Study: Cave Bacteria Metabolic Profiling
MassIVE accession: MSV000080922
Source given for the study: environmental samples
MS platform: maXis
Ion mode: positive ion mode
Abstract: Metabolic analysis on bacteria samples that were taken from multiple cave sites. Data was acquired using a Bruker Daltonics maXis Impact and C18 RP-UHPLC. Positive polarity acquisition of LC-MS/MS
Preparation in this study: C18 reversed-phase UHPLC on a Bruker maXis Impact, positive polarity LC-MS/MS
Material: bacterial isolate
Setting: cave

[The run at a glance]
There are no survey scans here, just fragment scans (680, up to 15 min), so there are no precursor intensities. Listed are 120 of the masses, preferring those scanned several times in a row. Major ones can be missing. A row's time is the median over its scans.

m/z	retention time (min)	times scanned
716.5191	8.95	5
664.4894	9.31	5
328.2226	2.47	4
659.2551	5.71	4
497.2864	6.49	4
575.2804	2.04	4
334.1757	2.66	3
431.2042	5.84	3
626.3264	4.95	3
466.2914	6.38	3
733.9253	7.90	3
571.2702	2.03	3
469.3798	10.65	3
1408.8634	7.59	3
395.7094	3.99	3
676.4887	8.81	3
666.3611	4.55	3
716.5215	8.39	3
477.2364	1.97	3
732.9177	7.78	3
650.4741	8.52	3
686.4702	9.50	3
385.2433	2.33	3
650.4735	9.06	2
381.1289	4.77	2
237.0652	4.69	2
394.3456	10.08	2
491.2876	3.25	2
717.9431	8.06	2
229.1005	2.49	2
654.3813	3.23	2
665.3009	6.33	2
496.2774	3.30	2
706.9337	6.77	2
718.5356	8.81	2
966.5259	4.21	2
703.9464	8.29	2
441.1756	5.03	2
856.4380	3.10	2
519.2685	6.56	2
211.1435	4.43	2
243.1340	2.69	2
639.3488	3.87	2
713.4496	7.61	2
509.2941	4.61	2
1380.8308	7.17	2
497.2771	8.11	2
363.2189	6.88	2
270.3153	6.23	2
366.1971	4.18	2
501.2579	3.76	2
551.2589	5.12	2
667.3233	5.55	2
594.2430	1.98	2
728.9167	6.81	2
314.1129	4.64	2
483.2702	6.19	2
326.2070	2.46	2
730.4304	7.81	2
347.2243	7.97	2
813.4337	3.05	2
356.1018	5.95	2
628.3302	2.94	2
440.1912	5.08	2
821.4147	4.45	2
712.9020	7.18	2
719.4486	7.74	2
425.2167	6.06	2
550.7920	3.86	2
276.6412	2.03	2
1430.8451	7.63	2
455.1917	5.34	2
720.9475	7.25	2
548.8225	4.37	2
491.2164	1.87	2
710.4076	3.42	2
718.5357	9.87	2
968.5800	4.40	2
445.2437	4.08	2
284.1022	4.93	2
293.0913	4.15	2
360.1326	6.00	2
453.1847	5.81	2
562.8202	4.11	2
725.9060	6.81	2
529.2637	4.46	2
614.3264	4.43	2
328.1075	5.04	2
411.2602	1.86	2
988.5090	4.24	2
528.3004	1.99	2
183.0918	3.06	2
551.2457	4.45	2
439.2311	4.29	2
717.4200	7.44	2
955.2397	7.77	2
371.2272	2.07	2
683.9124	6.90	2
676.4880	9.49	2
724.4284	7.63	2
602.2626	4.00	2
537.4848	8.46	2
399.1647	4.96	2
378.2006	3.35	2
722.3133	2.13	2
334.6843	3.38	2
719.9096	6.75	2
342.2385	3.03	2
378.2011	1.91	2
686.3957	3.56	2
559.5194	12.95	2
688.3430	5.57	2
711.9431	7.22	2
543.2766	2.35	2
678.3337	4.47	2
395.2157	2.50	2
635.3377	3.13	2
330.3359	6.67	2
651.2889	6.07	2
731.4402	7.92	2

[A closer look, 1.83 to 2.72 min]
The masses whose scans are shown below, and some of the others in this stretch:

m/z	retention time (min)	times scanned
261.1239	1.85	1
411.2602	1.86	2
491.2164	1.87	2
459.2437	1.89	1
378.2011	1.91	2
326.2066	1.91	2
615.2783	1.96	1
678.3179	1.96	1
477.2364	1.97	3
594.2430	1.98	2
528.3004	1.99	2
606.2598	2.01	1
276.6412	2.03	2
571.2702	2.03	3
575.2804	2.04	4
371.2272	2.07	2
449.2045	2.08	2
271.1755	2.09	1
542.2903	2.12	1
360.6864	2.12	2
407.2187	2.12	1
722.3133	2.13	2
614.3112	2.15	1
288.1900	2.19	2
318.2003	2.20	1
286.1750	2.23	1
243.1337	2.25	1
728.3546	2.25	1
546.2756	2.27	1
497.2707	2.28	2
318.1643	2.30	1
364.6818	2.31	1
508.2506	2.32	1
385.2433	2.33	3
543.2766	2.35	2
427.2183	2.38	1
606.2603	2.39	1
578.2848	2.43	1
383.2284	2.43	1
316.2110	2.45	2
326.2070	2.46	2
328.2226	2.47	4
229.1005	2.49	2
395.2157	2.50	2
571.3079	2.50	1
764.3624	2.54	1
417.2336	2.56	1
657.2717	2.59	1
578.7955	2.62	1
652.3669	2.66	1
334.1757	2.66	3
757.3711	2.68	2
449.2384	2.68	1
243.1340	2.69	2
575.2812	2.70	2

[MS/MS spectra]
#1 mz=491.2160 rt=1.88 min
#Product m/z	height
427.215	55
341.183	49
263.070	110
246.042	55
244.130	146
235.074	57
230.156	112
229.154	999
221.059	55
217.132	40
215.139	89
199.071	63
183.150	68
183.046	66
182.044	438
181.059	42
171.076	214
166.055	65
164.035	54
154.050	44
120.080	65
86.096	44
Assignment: Likely formula C20H34N4O8S ([M+H]+, ion C20H35N4O8S+). Estimated probability 0.96.
Assigned peaks:
  m/z 244.130 C10H18N3O4+
  m/z 229.154 C11H21N2O3+
  m/z 215.139 C10H19N2O3+
  m/z 199.071 C8H11N2O4+
  m/z 183.150 C10H19N2O+
  m/z 182.044 C8H8NO4+
  m/z 181.059 C8H9N2O3+
  m/z 171.076 C7H11N2O3+
  m/z 166.055 C5H12NO3S+
  m/z 164.035 C8H6NO3+
  m/z 154.050 C7H8NO3+
  m/z 120.080 C8H10N+
  m/z 86.096 C5H12N+

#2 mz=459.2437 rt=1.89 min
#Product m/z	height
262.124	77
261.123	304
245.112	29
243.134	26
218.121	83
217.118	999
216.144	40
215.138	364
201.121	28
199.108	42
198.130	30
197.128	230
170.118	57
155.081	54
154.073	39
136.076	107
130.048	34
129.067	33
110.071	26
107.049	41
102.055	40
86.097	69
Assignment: Likely formula C20H34N4O8 ([M+H]+, ion C20H35N4O8+). Estimated probability 0.97. Likely class: Polypeptides.
Assigned peaks:
  m/z 217.118 C9H17N2O4+
  m/z 215.138 C10H19N2O3+
  m/z 199.108 C9H15N2O3+
  m/z 197.128 C10H17N2O2+
  m/z 170.118 C9H16NO2+
  m/z 155.081 C7H11N2O2+
  m/z 136.076 C8H10NO+
  m/z 107.049 C7H7O+
  m/z 102.055 C4H8NO2+
  m/z 86.097 C5H12N+
Structure candidates for C20H34N4O8 [M+H]+, most likely first:
  CCC(C)C(NC(=O)C(N)CCC(=O)O)C(=O)N1CCCC1C(=O)NC(C(=O)O)C(C)O (in silico): 0.09
  CC(C)CC(NC(=O)C(N)CCC(=O)O)C(=O)N1CCCC1C(=O)NC(C(=O)O)C(C)O (in silico): 0.06
  not listed: 0.85

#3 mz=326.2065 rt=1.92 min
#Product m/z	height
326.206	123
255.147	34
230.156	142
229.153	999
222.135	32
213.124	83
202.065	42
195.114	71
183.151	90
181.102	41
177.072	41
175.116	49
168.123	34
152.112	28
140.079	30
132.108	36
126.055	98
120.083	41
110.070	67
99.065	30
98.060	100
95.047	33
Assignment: Likely formula C16H27N3O4 ([M+H]+, ion C16H28N3O4+). Estimated probability 0.94.
Assigned peaks:
  m/z 326.206 precursor
  m/z 229.153 C11H21N2O3+
  m/z 213.124 C10H17N2O3+
  m/z 195.114 C10H15N2O2+
  m/z 183.151 C10H19N2O+
  m/z 181.102 C14H13+
  m/z 126.055 C6H8NO2+
  m/z 110.070 C5H8N3+
  m/z 98.060 C5H8NO+
Structure candidates for C16H27N3O4 [M+H]+, most likely first:
  Pro-Pro-Ile, CCC(C)C(NC(=O)C1CCCN1C(=O)C1CCCN1)C(=O)O: 0.12
  Pro-Pro-Leu, CC(C)CC(NC(=O)C1CCCN1C(=O)C1CCCN1)C(=O)O: 0.03
  not listed: 0.85

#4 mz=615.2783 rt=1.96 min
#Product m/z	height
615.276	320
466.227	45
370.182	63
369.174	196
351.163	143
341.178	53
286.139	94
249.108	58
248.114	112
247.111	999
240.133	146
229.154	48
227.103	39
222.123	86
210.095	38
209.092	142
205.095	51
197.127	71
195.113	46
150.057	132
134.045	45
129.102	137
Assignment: Likely formula C26H42N6O9S ([M+H]+, ion C26H43N6O9S+). Estimated probability 0.92.
Assigned peaks:
  m/z 615.276 precursor
  m/z 229.154 C11H21N2O3+
  m/z 222.123 C11H16N3O2+
  m/z 209.092 C10H13N2O3+
  m/z 195.113 C10H15N2O2+
  m/z 129.102 C6H13N2O+
Structure candidates for C26H42N6O9S [M+H]+, most likely first:
  CSCCC(NC(=O)C1CCCN1C(=O)C(CCC(=O)O)NC(=O)C(CCCCN)NC(=O)C1CCC(=O)N1)C(=O)O (in silico): 0.23
  not listed: 0.77

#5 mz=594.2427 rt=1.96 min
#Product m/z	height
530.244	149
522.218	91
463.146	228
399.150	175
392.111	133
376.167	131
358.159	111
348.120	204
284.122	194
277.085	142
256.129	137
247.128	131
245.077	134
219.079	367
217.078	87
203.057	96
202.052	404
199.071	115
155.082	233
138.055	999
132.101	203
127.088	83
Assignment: Likely formula C23H39N5O11S ([M+H]+, ion C23H40N5O11S+). Estimated probability 0.91.
Assigned peaks:
  m/z 463.146 C17H27N4O9S+
  m/z 256.129 C11H18N3O4+
  m/z 199.071 C8H11N2O4+
  m/z 155.082 C7H11N2O2+
  m/z 138.055 C7H8NO2+
  m/z 132.101 C6H14NO2+
  m/z 127.088 C6H11N2O+

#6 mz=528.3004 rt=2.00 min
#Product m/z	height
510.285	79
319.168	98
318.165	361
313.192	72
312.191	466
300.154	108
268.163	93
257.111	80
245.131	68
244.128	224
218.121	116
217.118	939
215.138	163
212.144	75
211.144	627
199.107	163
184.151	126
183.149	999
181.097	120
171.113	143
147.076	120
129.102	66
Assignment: Likely formula C24H41N5O8 ([M+H]+, ion C24H42N5O8+). Estimated probability 0.96. Likely class: Polypeptides.
Assigned peaks:
  m/z 217.118 C9H17N2O4+
  m/z 215.138 C10H19N2O3+
  m/z 211.144 C11H19N2O2+
  m/z 199.107 C9H15N2O3+
  m/z 183.149 C10H19N2O+
  m/z 181.097 C9H13N2O2+
  m/z 171.113 C8H15N2O2+
  m/z 147.076 C5H11N2O3+
  m/z 129.102 C6H13N2O+
Structure candidates for C24H41N5O8 [M+H]+, most likely first:
  CC(C)CC(NC(=O)C1CCCN1)C(=O)NC(C(=O)N1CCCC1C(=O)NC(C(=O)O)C(C)O)C(C)O (in silico): 0.13
  CCC(C)C(NC(=O)C1CCCN1)C(=O)NC(C(=O)N1CCCC1C(=O)NC(C(=O)O)C(C)O)C(C)O (in silico): 0.05
  not listed: 0.82

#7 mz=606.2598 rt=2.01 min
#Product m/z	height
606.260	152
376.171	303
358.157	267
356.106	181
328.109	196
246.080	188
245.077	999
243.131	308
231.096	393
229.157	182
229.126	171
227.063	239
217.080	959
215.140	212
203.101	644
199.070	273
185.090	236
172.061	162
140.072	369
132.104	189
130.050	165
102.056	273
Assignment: Likely formula C24H39N5O13 ([M+H]+, ion C24H40N5O13+). Estimated probability 0.91.
Assigned peaks:
  m/z 606.260 precursor
  m/z 245.077 C9H13N2O6+
  m/z 227.063 C4H11N4O7+
  m/z 215.140 C10H19N2O3+
  m/z 199.070 C8H11N2O4+
  m/z 140.072 C7H10NO2+
  m/z 132.104 C6H14NO2+
  m/z 130.050 C5H8NO3+
  m/z 102.056 C4H8NO2+

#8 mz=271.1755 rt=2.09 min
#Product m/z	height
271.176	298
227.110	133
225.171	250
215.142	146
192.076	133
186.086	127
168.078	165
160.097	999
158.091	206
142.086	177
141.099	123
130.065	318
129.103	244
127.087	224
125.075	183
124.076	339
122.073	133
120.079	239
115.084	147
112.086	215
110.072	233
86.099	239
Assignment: Losses from the precursor: CH2O2 to 225.171. Candidate ion formulas, none certain: C12H23N4O3+ 0.61. If right, neutral C12H22N4O3, [M+H]+. If C12H23N4O3+: assigned product ions: 225.171 C11H21N4O+, 215.142 C10H19N2O3+, 186.086 C7H12N3O3+, 168.078 C7H10N3O2+, 160.097 C7H14NO3+, 158.091 C6H12N3O2+, 142.086 C7H12NO2+, 130.065 C9H8N+, 129.103 C6H13N2O+, 127.087 C6H11N2O+, 124.076 C7H10NO+, 120.079 C8H10N+, 112.086 C5H10N3+, 110.072 C5H8N3+.

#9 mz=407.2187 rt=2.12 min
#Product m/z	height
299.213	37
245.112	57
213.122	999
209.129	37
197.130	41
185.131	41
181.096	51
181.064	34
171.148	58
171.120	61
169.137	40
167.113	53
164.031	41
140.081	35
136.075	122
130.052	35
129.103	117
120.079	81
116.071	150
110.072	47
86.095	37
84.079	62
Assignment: Low-mass fragments fit 116.071 C5H10NO2+, 84.079 C5H10N+.

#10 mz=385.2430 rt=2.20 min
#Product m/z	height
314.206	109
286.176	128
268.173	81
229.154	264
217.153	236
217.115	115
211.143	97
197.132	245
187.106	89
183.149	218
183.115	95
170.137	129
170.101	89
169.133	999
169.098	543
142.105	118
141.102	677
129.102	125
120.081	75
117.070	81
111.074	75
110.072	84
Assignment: Likely formula C18H32N4O5 ([M+H]+, ion C18H33N4O5+). Estimated probability 0.95.
Assigned peaks:
  m/z 314.206 C15H28N3O4+
  m/z 286.176 C13H24N3O4+
  m/z 229.154 C11H21N2O3+
  m/z 217.153 C10H21N2O3+
  m/z 197.132 C15H17+
  m/z 183.149 C10H19N2O+
  m/z 183.115 C14H15+
  m/z 169.133 C9H17N2O+
  m/z 169.098 C8H13N2O2+
  m/z 141.102 C7H13N2O+
  m/z 129.102 C6H13N2O+
  m/z 120.081 C8H10N+
  m/z 117.070 C9H9+
  m/z 110.072 C5H8N3+

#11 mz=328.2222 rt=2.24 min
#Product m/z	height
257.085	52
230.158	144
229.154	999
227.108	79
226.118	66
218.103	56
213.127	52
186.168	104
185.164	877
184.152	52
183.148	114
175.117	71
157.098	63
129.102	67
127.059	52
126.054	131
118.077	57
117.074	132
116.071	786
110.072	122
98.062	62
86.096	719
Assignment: Likely formula C16H29N3O4 ([M+H]+, ion C16H30N3O4+). Estimated probability 0.94.
Assigned peaks:
  m/z 229.154 C11H21N2O3+
  m/z 226.118 C10H16N3O3+
  m/z 213.127 C15H17O+
  m/z 185.164 C10H21N2O+
  m/z 183.148 C10H19N2O+
  m/z 157.098 C7H13N2O2+
  m/z 129.102 C6H13N2O+
  m/z 126.054 C6H8NO2+
  m/z 116.071 C5H10NO2+
  m/z 110.072 C5H8N3+
  m/z 86.096 C5H12N+
Structure candidates for C16H29N3O4 [M+H]+, most likely first:
  Val-Leu-Pro, CC(C)CC(NC(=O)C(N)C(C)C)C(=O)N1CCCC1C(=O)O: 0.06
  Diprotin B, CC(C)CC(NC(=O)C1CCCN1C(=O)C(N)C(C)C)C(=O)O: 0.04
  Val-Ile-Pro, CCC(C)C(NC(=O)C(N)C(C)C)C(=O)N1CCCC1C(=O)O: 0.04
  not listed: 0.86

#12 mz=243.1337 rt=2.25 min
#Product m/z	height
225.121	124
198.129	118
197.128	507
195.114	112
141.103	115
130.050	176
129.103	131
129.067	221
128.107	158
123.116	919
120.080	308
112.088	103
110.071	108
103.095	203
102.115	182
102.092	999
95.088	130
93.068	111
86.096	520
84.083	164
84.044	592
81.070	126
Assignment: Ion formula probably C11H19N2O4+. Estimated probability 0.88.
Assigned peaks:
  m/z 197.128 C10H17N2O2+
  m/z 195.114 C10H15N2O2+
  m/z 141.103 C7H13N2O+
  m/z 130.050 C5H8NO3+
  m/z 129.103 C6H13N2O+
  m/z 129.067 C5H9N2O2+
  m/z 128.107 C7H14NO+
  m/z 123.116 C9H15+
  m/z 120.080 C8H10N+
  m/z 102.092 C5H12NO+
  m/z 93.068 C7H9+
  m/z 86.096 C5H12N+
  m/z 84.083 C5H10N+
  m/z 84.044 C4H6NO+
  m/z 81.070 C6H9+

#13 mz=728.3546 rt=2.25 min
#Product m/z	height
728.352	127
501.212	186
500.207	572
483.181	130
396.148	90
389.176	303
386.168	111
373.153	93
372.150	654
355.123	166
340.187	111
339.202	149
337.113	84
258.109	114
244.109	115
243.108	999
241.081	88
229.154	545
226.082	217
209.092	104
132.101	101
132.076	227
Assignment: Likely formula C30H49N9O12 ([M+H]+, ion C30H50N9O12+). Estimated probability 0.75.
Assigned peaks:
  m/z 728.352 precursor
  m/z 209.092 C10H13N2O3+
  m/z 132.101 C6H14NO2+
  m/z 132.076 C4H10N3O2+

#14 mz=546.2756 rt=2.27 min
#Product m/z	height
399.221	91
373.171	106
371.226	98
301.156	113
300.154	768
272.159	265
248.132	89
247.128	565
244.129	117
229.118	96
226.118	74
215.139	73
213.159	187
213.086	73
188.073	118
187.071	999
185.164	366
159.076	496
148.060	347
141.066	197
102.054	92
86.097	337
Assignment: Likely formula C23H39N5O10 ([M+H]+, ion C23H40N5O10+). Estimated probability 0.99.
Assigned peaks:
  m/z 373.171 C15H25N4O7+
  m/z 247.128 C10H19N2O5+
  m/z 244.129 C10H18N3O4+
  m/z 229.118 C10H17N2O4+
  m/z 226.118 C10H16N3O3+
  m/z 215.139 C10H19N2O3+
  m/z 213.159 C11H21N2O2+
  m/z 187.071 C7H11N2O4+
  m/z 185.164 C10H21N2O+
  m/z 159.076 C6H11N2O3+
  m/z 141.066 C6H9N2O2+
  m/z 102.054 C4H8NO2+
  m/z 86.097 C5H12N+

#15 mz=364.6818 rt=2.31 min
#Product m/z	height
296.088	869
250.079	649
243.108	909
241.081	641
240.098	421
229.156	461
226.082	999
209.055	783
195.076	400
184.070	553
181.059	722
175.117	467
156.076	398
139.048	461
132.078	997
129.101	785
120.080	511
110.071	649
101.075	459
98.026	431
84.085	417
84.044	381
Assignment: No annotation.

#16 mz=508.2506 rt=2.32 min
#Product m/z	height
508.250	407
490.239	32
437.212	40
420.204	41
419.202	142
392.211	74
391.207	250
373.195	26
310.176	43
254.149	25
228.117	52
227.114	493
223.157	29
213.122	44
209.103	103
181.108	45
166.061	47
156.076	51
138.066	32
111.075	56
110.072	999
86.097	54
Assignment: Likely formula C22H33N7O7 ([M+H]+, ion C22H34N7O7+). Estimated probability 0.92.
Assigned peaks:
  m/z 508.250 precursor
  m/z 437.212 C19H29N6O6+
  m/z 419.202 C19H27N6O5+
  m/z 391.207 C18H27N6O4+
  m/z 213.122 C10H17N2O3+
  m/z 166.061 C7H8N3O2+
  m/z 156.076 C6H10N3O2+
  m/z 110.072 C5H8N3+
  m/z 86.097 C5H12N+
Structure candidates for C22H33N7O7 [M+H]+, most likely first:
  CCC(C)C(NC(=O)CNC(=O)C1CCC(=O)N1)C(=O)NC(Cc1cnc[nH]1)C(=O)NC(C)C(=O)O (in silico): 0.21
  not listed: 0.79

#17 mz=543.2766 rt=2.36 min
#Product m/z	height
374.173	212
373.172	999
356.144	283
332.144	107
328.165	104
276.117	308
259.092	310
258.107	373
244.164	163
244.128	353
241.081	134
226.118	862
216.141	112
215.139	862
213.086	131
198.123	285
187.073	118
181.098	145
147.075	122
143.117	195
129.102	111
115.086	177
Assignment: Likely formula C23H38N6O9 ([M+H]+, ion C23H39N6O9+). Estimated probability 0.93.
Assigned peaks:
  m/z 328.165 C13H22N5O5+
  m/z 244.164 C11H22N3O3+
  m/z 226.118 C10H16N3O3+
  m/z 215.139 C10H19N2O3+
  m/z 213.086 C9H13N2O4+
  m/z 198.123 C9H16N3O2+
  m/z 181.098 C9H13N2O2+
  m/z 143.117 C7H15N2O+
  m/z 129.102 C6H13N2O+
  m/z 115.086 C5H11N2O+

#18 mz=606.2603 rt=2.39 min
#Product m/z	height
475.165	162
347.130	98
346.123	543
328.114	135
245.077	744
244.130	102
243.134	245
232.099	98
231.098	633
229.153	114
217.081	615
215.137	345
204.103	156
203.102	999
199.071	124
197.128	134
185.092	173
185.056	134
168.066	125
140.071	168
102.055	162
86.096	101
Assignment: Likely formula C24H39N5O13 ([M+H]+, ion C24H40N5O13+). Estimated probability 0.97.
Assigned peaks:
  m/z 475.165 C18H27N4O11+
  m/z 245.077 C9H13N2O6+
  m/z 244.130 C10H18N3O4+
  m/z 243.134 C11H19N2O4+
  m/z 231.098 C9H15N2O5+
  m/z 229.153 C11H21N2O3+
  m/z 217.081 C8H13N2O5+
  m/z 203.102 C8H15N2O4+
  m/z 199.071 C8H11N2O4+
  m/z 197.128 C10H17N2O2+
  m/z 185.092 C8H13N2O3+
  m/z 185.056 C7H9N2O4+
  m/z 168.066 C8H10NO3+
  m/z 140.071 C7H10NO2+
  m/z 102.055 C4H8NO2+
  m/z 86.096 C5H12N+
Structure candidates for C24H39N5O13 [M+H]+, most likely first:
  CCC(C)C(NC(=O)C(CCC(=O)O)NC(=O)C(CC(=O)O)NC(=O)C(CCC(=O)O)NC(=O)C(N)C(C)O)C(=O)O (in silico): 0.06
  CC(C)CC(NC(=O)C(CCC(=O)O)NC(=O)C(CC(=O)O)NC(=O)C(CCC(=O)O)NC(=O)C(N)C(C)O)C(=O)O (in silico): 0.04
  not listed: 0.90

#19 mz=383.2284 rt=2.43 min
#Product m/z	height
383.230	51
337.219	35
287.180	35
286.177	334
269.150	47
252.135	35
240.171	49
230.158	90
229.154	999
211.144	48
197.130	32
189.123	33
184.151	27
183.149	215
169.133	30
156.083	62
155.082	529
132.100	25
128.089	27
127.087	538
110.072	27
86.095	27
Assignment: Likely formula C18H30N4O5 ([M+H]+, ion C18H31N4O5+). Estimated probability 0.98. Likely class: Polypeptides.
Assigned peaks:
  m/z 383.230 precursor
  m/z 286.177 C13H24N3O4+
  m/z 269.150 C13H21N2O4+
  m/z 240.171 C12H22N3O2+
  m/z 229.154 C11H21N2O3+
  m/z 211.144 C11H19N2O2+
  m/z 183.149 C10H19N2O+
  m/z 155.082 C7H11N2O2+
  m/z 127.087 C6H11N2O+
Structure candidates for C18H30N4O5 [M+H]+, most likely first:
  CCC(C)C(NC(=O)C1CCCN1C(=O)CNC(=O)C1CCCN1)C(=O)O (in silico): 0.09
  CC(C)CC(NC(=O)C1CCCN1C(=O)CNC(=O)C1CCCN1)C(=O)O (in silico): 0.05
  not listed: 0.86

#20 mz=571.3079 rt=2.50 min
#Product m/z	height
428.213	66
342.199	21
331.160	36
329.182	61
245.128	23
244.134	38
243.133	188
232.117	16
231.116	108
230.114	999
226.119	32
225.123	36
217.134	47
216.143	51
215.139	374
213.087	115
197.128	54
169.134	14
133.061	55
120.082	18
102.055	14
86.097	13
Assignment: Likely formula C25H42N6O9 ([M+H]+, ion C25H43N6O9+). Estimated probability 0.99. Likely class: Polypeptides.
Assigned peaks:
  m/z 428.213 C18H30N5O7+
  m/z 230.114 C9H16N3O4+
  m/z 217.134 C13H17N2O+
  m/z 215.139 C10H19N2O3+
  m/z 197.128 C10H17N2O2+
  m/z 133.061 C4H9N2O3+
Structure candidates for C25H42N6O9 [M+H]+, most likely first:
  CCC(C)C(NC(=O)C(N)CCC(=O)O)C(=O)NC(C(=O)N1CCCC1C(=O)NC(CC(N)=O)C(=O)O)C(C)C: 0.49
  not listed: 0.51

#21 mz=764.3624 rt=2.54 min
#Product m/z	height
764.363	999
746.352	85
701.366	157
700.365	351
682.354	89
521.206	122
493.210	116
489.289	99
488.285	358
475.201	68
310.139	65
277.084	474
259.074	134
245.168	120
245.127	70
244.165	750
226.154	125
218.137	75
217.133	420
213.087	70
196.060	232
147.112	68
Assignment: Likely formula C35H53N7O10S ([M+H]+, ion C35H54N7O10S+). Estimated probability 0.95.
Assigned peaks:
  m/z 764.363 precursor
  m/z 746.352 C35H52N7O9S+
  m/z 244.165 C11H22N3O3+
  m/z 226.154 C11H20N3O2+
  m/z 217.133 C13H17N2O+
  m/z 147.112 C6H15N2O2+

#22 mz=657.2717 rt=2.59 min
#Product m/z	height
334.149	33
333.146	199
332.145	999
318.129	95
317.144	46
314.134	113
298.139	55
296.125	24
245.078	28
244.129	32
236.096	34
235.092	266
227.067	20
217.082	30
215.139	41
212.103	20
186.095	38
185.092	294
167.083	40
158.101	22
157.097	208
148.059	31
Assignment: Ion formula C27H41N6O13+; adduct and structure open. Estimated probability 0.96.
Assigned peaks:
  m/z 215.139 C10H19N2O3+
  m/z 185.092 C8H13N2O3+
  m/z 167.083 C8H11N2O2+
  m/z 157.097 C7H13N2O2+

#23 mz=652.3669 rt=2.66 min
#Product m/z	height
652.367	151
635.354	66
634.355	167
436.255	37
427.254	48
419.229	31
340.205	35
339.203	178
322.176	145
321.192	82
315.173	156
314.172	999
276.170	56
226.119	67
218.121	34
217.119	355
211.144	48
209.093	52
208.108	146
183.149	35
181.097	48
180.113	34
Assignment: Likely formula C30H49N7O9 ([M+H]+, ion C30H50N7O9+). Estimated probability 0.97. Likely class: Polypeptides.
Assigned peaks:
  m/z 652.367 precursor
  m/z 634.355 C30H48N7O8+
  m/z 276.170 C15H22N3O2+
  m/z 226.119 C10H16N3O3+
  m/z 211.144 C11H19N2O2+
  m/z 209.093 C10H13N2O3+
  m/z 208.108 C10H14N3O2+
  m/z 181.097 C9H13N2O2+
Structure candidates for C30H49N7O9 [M+H]+, most likely first:
  CC(C)CC(NC(=O)C1CCCN1C(=O)C(N)CCC(N)=O)C(=O)N1CCCC1C(=O)N1CCCC1C(=O)NC(C(=O)O)C(C)O (in silico): 0.16
  not listed: 0.84

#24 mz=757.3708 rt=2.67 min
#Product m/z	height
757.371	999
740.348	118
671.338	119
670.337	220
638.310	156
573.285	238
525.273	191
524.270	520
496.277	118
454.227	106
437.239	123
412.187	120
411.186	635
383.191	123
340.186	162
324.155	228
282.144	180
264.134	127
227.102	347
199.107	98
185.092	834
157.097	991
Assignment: Likely formula C32H52N8O13 ([M+H]+, ion C32H53N8O13+). Estimated probability 0.97.
Assigned peaks:
  m/z 757.371 precursor
  m/z 740.348 C32H50N7O13+
  m/z 671.338 C28H47N8O11+
  m/z 264.134 C13H18N3O3+
  m/z 185.092 C8H13N2O3+
  m/z 157.097 C7H13N2O2+

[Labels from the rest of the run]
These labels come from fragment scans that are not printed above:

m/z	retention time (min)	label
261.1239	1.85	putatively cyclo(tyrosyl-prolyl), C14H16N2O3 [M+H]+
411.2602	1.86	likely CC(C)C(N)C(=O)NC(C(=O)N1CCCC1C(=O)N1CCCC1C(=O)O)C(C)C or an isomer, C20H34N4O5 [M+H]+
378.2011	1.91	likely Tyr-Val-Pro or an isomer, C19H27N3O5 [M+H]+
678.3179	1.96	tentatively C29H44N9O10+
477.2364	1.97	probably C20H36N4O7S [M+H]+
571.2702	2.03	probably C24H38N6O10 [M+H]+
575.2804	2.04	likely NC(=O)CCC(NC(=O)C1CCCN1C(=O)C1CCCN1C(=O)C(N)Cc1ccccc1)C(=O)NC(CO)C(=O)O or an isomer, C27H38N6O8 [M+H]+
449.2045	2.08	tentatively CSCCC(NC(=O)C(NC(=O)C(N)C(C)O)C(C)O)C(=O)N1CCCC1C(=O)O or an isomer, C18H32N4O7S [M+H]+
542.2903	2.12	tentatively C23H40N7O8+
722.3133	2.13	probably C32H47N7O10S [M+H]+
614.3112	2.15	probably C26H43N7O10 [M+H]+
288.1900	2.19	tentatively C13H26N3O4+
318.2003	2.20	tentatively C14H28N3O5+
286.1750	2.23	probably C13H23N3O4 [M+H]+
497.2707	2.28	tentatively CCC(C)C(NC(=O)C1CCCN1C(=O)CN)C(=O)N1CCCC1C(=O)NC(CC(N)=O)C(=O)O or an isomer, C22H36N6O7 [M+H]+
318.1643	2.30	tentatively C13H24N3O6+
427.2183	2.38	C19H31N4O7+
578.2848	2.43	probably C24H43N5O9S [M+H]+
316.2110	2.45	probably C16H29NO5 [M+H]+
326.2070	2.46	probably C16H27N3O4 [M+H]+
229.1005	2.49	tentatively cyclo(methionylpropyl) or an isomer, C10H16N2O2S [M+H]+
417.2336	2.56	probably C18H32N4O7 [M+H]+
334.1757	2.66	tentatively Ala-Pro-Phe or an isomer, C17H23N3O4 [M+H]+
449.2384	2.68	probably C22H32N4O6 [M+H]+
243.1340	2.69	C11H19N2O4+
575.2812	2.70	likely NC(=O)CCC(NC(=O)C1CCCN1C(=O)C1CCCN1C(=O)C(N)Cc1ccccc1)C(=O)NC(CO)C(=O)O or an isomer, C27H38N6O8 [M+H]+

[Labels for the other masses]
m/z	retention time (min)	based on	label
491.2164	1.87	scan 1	probably C20H34N4O8S [M+H]+
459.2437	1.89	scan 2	probably C20H34N4O8 [M+H]+
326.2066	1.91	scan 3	probably C16H27N3O4 [M+H]+
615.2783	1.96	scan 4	probably C26H42N6O9S [M+H]+
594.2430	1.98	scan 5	probably C23H39N5O11S [M+H]+
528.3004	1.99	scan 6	probably C24H41N5O8 [M+H]+
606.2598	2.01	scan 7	probably C24H39N5O13 [M+H]+
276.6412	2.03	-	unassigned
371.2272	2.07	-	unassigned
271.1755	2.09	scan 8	unassigned
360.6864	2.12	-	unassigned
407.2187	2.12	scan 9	unassigned
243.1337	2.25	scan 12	tentatively C11H19N2O4+
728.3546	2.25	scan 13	probably C30H49N9O12 [M+H]+
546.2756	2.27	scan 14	probably C23H39N5O10 [M+H]+
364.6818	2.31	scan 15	unassigned
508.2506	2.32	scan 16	probably C22H33N7O7 [M+H]+
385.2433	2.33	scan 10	probably C18H32N4O5 [M+H]+
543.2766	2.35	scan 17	probably C23H38N6O9 [M+H]+
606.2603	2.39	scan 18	probably C24H39N5O13 [M+H]+
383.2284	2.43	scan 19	probably C18H30N4O5 [M+H]+
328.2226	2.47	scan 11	probably C16H29N3O4 [M+H]+
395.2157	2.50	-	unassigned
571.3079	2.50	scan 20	probably C25H42N6O9 [M+H]+
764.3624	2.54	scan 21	probably C35H53N7O10S [M+H]+
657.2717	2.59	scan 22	C27H41N6O13+
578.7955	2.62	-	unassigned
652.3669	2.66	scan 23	probably C30H49N7O9 [M+H]+
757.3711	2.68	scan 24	probably C32H52N8O13 [M+H]+